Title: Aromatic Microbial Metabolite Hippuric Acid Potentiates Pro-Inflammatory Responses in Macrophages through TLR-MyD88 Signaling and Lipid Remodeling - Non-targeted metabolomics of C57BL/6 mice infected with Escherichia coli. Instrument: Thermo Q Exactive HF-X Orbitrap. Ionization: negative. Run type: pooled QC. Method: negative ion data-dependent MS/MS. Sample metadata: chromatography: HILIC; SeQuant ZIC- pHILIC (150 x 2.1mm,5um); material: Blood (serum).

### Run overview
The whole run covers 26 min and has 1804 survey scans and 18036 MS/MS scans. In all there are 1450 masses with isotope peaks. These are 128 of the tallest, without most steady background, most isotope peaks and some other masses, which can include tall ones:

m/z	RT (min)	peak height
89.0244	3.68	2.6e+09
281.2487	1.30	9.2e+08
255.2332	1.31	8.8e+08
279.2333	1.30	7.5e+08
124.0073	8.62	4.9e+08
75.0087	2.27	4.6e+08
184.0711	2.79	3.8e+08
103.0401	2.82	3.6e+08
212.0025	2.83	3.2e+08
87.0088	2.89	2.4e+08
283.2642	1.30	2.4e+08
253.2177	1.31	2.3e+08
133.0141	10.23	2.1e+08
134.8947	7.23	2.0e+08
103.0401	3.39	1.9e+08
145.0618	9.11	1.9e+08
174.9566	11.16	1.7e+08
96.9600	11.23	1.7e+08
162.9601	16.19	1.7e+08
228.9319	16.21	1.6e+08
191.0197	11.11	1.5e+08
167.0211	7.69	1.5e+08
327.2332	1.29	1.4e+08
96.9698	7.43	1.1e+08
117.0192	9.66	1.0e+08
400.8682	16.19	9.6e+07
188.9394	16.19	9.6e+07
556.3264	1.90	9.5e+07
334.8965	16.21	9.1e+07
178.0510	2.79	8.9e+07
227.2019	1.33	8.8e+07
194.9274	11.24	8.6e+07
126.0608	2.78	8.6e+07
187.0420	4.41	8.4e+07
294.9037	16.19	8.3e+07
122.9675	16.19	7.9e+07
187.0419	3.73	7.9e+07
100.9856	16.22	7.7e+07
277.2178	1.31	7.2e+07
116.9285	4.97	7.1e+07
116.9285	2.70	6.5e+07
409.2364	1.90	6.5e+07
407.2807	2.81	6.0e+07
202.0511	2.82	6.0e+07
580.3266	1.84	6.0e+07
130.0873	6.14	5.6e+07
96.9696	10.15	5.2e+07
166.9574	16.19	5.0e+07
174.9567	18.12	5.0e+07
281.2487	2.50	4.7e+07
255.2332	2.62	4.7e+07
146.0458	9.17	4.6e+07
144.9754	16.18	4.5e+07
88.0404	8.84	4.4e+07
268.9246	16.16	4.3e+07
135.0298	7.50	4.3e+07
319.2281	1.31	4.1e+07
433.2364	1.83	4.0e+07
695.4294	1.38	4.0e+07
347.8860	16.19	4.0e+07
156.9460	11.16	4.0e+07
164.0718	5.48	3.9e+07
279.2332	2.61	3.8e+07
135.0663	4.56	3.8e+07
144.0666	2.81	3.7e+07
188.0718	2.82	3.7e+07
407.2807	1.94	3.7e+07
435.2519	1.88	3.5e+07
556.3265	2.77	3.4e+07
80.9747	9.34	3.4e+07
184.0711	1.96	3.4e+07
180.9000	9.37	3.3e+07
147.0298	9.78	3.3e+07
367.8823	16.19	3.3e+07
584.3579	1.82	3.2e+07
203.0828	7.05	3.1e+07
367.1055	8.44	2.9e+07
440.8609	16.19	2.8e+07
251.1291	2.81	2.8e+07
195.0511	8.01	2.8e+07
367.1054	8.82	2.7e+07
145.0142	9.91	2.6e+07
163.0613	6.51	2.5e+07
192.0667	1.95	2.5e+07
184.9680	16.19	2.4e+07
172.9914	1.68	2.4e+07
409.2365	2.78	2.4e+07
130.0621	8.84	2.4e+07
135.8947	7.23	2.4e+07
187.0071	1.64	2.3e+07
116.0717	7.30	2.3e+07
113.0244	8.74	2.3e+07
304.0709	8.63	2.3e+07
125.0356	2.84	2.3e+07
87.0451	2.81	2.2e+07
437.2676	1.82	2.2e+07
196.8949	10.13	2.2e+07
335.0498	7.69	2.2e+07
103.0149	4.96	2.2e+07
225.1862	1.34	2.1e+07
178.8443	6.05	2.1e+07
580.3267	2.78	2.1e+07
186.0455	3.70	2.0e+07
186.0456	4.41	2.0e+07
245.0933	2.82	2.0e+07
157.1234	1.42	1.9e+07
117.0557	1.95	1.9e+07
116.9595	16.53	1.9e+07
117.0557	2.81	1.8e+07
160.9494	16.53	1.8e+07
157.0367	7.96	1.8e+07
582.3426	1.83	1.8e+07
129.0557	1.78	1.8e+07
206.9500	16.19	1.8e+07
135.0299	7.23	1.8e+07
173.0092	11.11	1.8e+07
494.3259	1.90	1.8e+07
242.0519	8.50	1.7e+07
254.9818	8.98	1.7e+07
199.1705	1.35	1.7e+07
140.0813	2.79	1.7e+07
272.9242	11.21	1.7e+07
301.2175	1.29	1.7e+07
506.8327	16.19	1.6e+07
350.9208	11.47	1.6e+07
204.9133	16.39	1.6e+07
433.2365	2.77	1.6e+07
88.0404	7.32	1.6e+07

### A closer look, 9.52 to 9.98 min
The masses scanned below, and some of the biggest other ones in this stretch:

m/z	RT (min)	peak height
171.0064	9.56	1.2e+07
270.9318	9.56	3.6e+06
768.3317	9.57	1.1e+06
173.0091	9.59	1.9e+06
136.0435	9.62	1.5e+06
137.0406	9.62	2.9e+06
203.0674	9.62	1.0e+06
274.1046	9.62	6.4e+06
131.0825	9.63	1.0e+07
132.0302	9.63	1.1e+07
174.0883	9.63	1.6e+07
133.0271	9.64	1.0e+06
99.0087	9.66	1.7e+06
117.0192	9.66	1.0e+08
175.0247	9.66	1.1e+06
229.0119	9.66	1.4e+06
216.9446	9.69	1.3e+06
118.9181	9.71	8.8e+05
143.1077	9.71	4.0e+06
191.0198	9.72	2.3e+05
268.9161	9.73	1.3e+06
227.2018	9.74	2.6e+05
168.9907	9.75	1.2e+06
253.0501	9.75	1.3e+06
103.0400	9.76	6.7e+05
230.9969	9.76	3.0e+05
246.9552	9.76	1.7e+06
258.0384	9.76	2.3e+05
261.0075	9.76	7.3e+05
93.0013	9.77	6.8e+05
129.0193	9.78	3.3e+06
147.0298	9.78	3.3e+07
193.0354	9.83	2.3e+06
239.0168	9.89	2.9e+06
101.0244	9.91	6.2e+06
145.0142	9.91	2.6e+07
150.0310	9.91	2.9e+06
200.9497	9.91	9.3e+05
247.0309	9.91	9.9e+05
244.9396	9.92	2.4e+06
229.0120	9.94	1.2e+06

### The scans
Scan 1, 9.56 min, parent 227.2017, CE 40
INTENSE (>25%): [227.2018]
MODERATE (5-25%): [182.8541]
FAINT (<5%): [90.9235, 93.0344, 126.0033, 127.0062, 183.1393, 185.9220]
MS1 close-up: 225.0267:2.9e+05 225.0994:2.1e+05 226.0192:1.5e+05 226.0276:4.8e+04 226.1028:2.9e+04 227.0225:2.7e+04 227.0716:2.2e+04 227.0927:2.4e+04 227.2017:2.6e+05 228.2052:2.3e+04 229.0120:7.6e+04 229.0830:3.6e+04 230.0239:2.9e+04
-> Likely formula C14H28O2 ([M-H]-, ion C14H27O2-).

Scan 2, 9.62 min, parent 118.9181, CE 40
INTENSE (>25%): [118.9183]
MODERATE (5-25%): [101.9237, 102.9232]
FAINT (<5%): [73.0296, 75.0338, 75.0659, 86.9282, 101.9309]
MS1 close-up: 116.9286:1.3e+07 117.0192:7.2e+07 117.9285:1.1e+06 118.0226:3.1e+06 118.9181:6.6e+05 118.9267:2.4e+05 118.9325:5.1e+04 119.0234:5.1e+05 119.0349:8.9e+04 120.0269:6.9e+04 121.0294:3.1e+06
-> Likely inorganic or metal-containing ion. A better scan would help confirm this. Confidence 0.78. The spectrum may be mixed.

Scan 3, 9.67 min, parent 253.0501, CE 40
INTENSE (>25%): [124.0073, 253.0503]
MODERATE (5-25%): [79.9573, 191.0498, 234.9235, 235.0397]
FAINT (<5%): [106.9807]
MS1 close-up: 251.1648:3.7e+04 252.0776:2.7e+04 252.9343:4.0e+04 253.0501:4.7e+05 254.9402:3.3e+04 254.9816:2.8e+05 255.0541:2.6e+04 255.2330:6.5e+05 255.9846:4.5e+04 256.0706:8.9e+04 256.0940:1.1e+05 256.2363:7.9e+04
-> Likely Glutaurine, NC(CCC(=O)NCCS(=O)(=O)O)C(=O)O (C7H14N2O6S, [M-H]-). Confidence 0.81. Class: Carboxylic acids and derivatives.
Assigned peaks:
  m/z 106.9807 C2H3O3S- (loss of C5H10N2O3)
  m/z 124.0073 C2H6NO3S- taurine
  m/z 191.0498 C6H11N2O3S- (loss of CH2O3)
  m/z 235.0397 C7H11N2O5S- (loss of H2O)
  m/z 253.0503 C7H13N2O6S- (precursor)
Ranked candidates for C7H14N2O6S [M-H]-:
  Glutaurine, NC(CCC(=O)NCCS(=O)(=O)O)C(=O)O, p=81%
  not listed, p=19%

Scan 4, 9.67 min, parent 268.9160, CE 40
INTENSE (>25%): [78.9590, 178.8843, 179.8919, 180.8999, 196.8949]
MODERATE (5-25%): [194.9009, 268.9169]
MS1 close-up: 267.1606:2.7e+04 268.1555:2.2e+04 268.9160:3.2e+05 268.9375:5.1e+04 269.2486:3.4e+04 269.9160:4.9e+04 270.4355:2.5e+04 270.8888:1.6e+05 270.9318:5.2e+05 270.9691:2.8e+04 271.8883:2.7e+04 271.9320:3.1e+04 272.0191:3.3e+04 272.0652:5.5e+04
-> Likely inorganic or metal-containing ion. Confidence 0.80.

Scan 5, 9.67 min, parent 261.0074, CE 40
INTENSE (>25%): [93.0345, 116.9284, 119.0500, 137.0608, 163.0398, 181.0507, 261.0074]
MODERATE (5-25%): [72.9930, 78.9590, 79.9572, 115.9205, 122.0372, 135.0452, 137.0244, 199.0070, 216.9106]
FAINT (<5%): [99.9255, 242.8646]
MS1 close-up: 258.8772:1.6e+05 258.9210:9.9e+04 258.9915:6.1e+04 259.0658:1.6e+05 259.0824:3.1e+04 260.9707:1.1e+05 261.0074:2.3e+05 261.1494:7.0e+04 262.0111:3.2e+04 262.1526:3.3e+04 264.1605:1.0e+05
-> The ion is C9H9O7S-. Confidence 1.00.
Assigned peaks:
  m/z 72.9930 C2HO3- (loss of C7H8O4S)
  m/z 93.0345 C6H5O- (loss of C3H4O6S)
  m/z 119.0500 C8H7O- (loss of CH2O6S)
  m/z 135.0452 C8H7O2- (loss of CH2O5S)
  m/z 137.0244 C7H5O3- (loss of C2H4O4S)
  m/z 137.0608 C8H9O2- (loss of CO5S)
  m/z 163.0398 C9H7O3- (loss of H2O4S)
  m/z 181.0507 C9H9O4- (loss of SO3)
  m/z 199.0070 C8H7O4S- (loss of CH2O3)
  m/z 261.0074 C9H9O7S- (precursor)

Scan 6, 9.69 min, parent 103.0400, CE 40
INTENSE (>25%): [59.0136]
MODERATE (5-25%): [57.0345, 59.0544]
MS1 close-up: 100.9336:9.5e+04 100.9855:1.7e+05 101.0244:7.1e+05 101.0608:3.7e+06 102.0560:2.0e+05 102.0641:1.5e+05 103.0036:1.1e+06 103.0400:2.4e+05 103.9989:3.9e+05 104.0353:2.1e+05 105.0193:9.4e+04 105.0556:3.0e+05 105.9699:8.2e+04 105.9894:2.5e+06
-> The ion is C4H7O3-. Confidence 1.00.
Assigned peaks:
  m/z 57.0345 C3H5O- (loss of CH2O2)
  m/z 59.0136 C2H3O2- (loss of C2H4O)

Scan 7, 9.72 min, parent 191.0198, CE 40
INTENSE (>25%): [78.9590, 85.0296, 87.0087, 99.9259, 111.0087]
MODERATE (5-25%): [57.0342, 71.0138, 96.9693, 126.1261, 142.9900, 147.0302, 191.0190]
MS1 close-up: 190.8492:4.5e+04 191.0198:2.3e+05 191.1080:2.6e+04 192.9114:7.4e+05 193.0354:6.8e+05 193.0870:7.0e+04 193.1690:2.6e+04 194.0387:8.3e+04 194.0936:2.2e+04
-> The ion is C6H7O7-. Confidence 1.00.
Assigned peaks:
  m/z 57.0342 C3H5O- (loss of C3H2O6)
  m/z 71.0138 C3H3O2- (loss of C3H4O5)
  m/z 85.0296 C4H5O2- (loss of C2H2O5)
  m/z 87.0087 C3H3O3- (loss of C3H4O4)
  m/z 111.0087 C5H3O3- (loss of CH4O4)
  m/z 147.0302 C5H7O5- (loss of CO2)
  m/z 191.0190 C6H7O7- (precursor)

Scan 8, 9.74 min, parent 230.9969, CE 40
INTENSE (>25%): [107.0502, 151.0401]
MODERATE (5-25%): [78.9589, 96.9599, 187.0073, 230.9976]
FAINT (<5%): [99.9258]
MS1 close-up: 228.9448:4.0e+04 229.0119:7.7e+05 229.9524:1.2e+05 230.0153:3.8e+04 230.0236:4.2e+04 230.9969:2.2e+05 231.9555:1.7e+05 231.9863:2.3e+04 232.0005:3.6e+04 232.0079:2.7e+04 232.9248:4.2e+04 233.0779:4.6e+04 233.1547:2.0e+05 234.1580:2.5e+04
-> Likely formula C8H8O6S ([M-H]-, ion C8H7O6S-). Confidence 0.97.
Assigned peaks:
  m/z 96.9599 HO4S- (loss of C8H6O2)
  m/z 107.0502 C7H7O- (loss of CO5S)
  m/z 151.0401 C8H7O3- (loss of SO3)
  m/z 187.0073 C7H7O4S- (loss of CO2)
  m/z 230.9976 C8H7O6S- (precursor)

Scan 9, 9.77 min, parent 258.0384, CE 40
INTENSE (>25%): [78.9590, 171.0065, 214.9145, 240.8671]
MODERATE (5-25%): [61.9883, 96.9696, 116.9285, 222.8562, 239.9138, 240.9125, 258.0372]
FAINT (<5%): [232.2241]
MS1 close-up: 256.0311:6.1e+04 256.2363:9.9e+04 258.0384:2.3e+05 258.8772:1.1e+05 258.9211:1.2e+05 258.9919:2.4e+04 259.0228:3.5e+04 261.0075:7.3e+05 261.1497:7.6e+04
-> Tentatively glycero-3-phosphoserine, NC(COP(=O)(O)OCC(O)CO)C(=O)O (C6H14NO8P, [M-H]-). Confidence 0.61. Class: Glycerophospholipids.
Assigned peaks:
  m/z 78.9590 O3P- (loss of C6H13NO5)
  m/z 96.9696 H2O4P- (loss of C6H11NO4)
  m/z 171.0065 C3H8O6P- (loss of C3H5NO2)
  m/z 258.0372 C6H13NO8P- (precursor)
Ranked candidates for C6H14NO8P [M-H]-:
  glycero-3-phosphoserine, NC(COP(=O)(O)OCC(O)CO)C(=O)O, p=61%
  NC(COP(=O)(O)OC(CO)CO)C(=O)O, p=5%
  not listed, p=34%

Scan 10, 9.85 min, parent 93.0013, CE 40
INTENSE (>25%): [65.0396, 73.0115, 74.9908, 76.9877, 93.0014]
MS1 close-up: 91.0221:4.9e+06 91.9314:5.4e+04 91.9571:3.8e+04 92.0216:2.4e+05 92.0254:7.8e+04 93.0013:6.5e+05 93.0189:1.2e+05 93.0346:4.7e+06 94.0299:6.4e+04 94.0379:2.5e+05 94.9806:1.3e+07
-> Best ion formula, uncertain: C2H5O2S-. Another ion of the same compound would help confirm this. The spectrum may be mixed.

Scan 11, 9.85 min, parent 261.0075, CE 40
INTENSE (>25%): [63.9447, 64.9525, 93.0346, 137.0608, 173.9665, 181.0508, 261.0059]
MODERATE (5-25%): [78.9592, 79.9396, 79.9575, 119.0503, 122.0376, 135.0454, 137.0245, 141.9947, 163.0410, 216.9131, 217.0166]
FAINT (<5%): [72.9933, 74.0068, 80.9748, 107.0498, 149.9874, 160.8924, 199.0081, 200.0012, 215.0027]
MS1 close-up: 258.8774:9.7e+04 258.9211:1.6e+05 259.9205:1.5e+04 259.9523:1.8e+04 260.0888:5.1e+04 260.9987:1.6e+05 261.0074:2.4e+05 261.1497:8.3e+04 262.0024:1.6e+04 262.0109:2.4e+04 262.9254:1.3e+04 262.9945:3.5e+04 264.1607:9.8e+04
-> Best ion formula, uncertain: C9H9O7S-. Confidence 0.51. The spectrum may be mixed.
Assigned peaks:
  m/z 72.9933 C2HO3- (loss of C7H8O4S)
  m/z 93.0346 C6H5O- (loss of C3H4O6S)
  m/z 107.0498 C7H7O- (loss of C2H2O6S)
  m/z 119.0503 C8H7O- (loss of CH2O6S)
  m/z 122.0376 C7H6O2-•
  m/z 135.0454 C8H7O2- (loss of CH2O5S)
  m/z 137.0245 C7H5O3- (loss of C2H4O4S)
  m/z 137.0608 C8H9O2- (loss of CO5S)
  m/z 163.0410 C9H7O3- (loss of H2O4S)
  m/z 181.0508 C9H9O4- (loss of SO3)
  m/z 199.0081 C8H7O4S- (loss of CH2O3)
  m/z 215.0027 C8H7O5S- (loss of CH2O2)
  m/z 261.0059 C9H9O7S- (precursor)

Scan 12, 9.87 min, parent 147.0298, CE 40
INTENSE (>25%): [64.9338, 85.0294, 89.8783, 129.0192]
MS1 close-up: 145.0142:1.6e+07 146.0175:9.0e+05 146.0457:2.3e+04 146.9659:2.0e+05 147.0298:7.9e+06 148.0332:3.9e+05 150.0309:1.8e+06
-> The ion is C5H7O5-. Confidence 1.00.
Assigned peaks:
  m/z 85.0294 C4H5O2- (loss of CH2O3)
  m/z 129.0192 C5H5O4- (loss of H2O)

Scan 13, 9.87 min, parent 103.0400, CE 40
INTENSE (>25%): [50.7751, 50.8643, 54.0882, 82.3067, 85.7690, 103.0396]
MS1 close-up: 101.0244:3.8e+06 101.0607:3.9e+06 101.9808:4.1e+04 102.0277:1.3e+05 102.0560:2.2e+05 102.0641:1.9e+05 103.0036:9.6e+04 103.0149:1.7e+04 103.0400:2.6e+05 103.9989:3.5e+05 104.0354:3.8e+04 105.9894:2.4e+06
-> The ion is C4H7O3-. A better scan would help confirm this. Some main peaks are unassigned, so the spectrum may be mixed.

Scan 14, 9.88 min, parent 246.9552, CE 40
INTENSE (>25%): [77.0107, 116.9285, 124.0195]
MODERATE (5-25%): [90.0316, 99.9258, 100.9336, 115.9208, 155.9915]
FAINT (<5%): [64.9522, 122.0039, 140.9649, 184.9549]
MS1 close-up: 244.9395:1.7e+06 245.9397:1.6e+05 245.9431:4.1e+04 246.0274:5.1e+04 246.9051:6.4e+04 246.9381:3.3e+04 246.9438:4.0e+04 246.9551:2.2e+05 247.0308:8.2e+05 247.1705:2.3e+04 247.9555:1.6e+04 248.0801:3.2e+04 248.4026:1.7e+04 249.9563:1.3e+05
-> Likely inorganic or metal-containing ion. Confidence 0.80. The spectrum may be mixed.

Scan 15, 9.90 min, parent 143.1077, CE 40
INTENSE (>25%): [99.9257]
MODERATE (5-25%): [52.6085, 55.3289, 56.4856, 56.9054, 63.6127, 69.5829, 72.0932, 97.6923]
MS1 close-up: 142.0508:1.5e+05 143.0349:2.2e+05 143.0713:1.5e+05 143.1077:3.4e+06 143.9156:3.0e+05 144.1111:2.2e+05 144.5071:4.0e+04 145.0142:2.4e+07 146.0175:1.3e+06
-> Best ion formula, uncertain: C8H15O2-. Some main peaks are unassigned, so the spectrum may be mixed.

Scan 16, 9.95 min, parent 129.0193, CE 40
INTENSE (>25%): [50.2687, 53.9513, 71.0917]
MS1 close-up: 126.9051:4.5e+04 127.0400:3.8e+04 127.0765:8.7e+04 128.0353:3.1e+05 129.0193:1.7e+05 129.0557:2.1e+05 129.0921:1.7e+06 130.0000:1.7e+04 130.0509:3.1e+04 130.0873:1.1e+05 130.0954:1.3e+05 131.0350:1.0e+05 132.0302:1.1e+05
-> Best ion formula, uncertain: C5H5O4-. A better scan would help confirm this. The spectrum may be mixed.

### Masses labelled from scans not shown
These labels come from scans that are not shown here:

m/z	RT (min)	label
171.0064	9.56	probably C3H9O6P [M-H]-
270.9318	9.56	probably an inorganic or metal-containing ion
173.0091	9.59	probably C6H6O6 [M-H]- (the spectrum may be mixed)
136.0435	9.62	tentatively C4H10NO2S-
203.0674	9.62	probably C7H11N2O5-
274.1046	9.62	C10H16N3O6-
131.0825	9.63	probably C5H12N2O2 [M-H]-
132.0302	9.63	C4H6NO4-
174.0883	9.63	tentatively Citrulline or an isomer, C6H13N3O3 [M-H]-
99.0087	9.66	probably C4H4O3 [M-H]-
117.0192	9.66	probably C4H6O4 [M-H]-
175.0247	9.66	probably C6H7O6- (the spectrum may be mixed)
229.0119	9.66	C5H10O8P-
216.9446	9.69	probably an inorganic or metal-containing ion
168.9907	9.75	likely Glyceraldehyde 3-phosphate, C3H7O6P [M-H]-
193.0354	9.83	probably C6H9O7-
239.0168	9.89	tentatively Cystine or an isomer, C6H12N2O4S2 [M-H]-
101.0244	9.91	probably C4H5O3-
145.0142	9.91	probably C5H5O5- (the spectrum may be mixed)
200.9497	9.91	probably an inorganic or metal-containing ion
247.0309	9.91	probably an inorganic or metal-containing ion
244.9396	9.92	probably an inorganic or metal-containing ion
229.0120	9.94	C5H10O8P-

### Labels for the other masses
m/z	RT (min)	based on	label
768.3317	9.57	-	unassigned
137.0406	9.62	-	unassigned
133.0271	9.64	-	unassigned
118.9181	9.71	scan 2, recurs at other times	probably an inorganic or metal-containing ion (perhaps background, or a peak's tail)
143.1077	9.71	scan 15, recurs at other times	tentatively C8H15O2- (the spectrum may be mixed) (perhaps background, or a peak's tail)
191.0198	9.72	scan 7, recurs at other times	C6H7O7- (perhaps background, or a peak's tail)
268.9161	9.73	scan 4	probably an inorganic or metal-containing ion
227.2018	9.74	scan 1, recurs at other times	probably C14H28O2 [M-H]- (perhaps background, or a peak's tail)
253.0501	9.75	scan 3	likely Glutaurine, C7H14N2O6S [M-H]-
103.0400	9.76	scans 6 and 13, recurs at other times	C4H7O3- (perhaps background, or a peak's tail)
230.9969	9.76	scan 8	probably C8H8O6S [M-H]-
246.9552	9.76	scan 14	probably an inorganic or metal-containing ion
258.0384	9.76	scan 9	tentatively glycero-3-phosphoserine, C6H14NO8P [M-H]-
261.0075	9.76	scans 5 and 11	C9H9O7S-
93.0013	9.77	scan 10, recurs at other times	tentatively C2H5O2S- (the spectrum may be mixed) (perhaps background, or a peak's tail)
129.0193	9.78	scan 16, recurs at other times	tentatively C5H5O4- (the spectrum may be mixed) (perhaps background, or a peak's tail)
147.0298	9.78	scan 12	C5H7O5-
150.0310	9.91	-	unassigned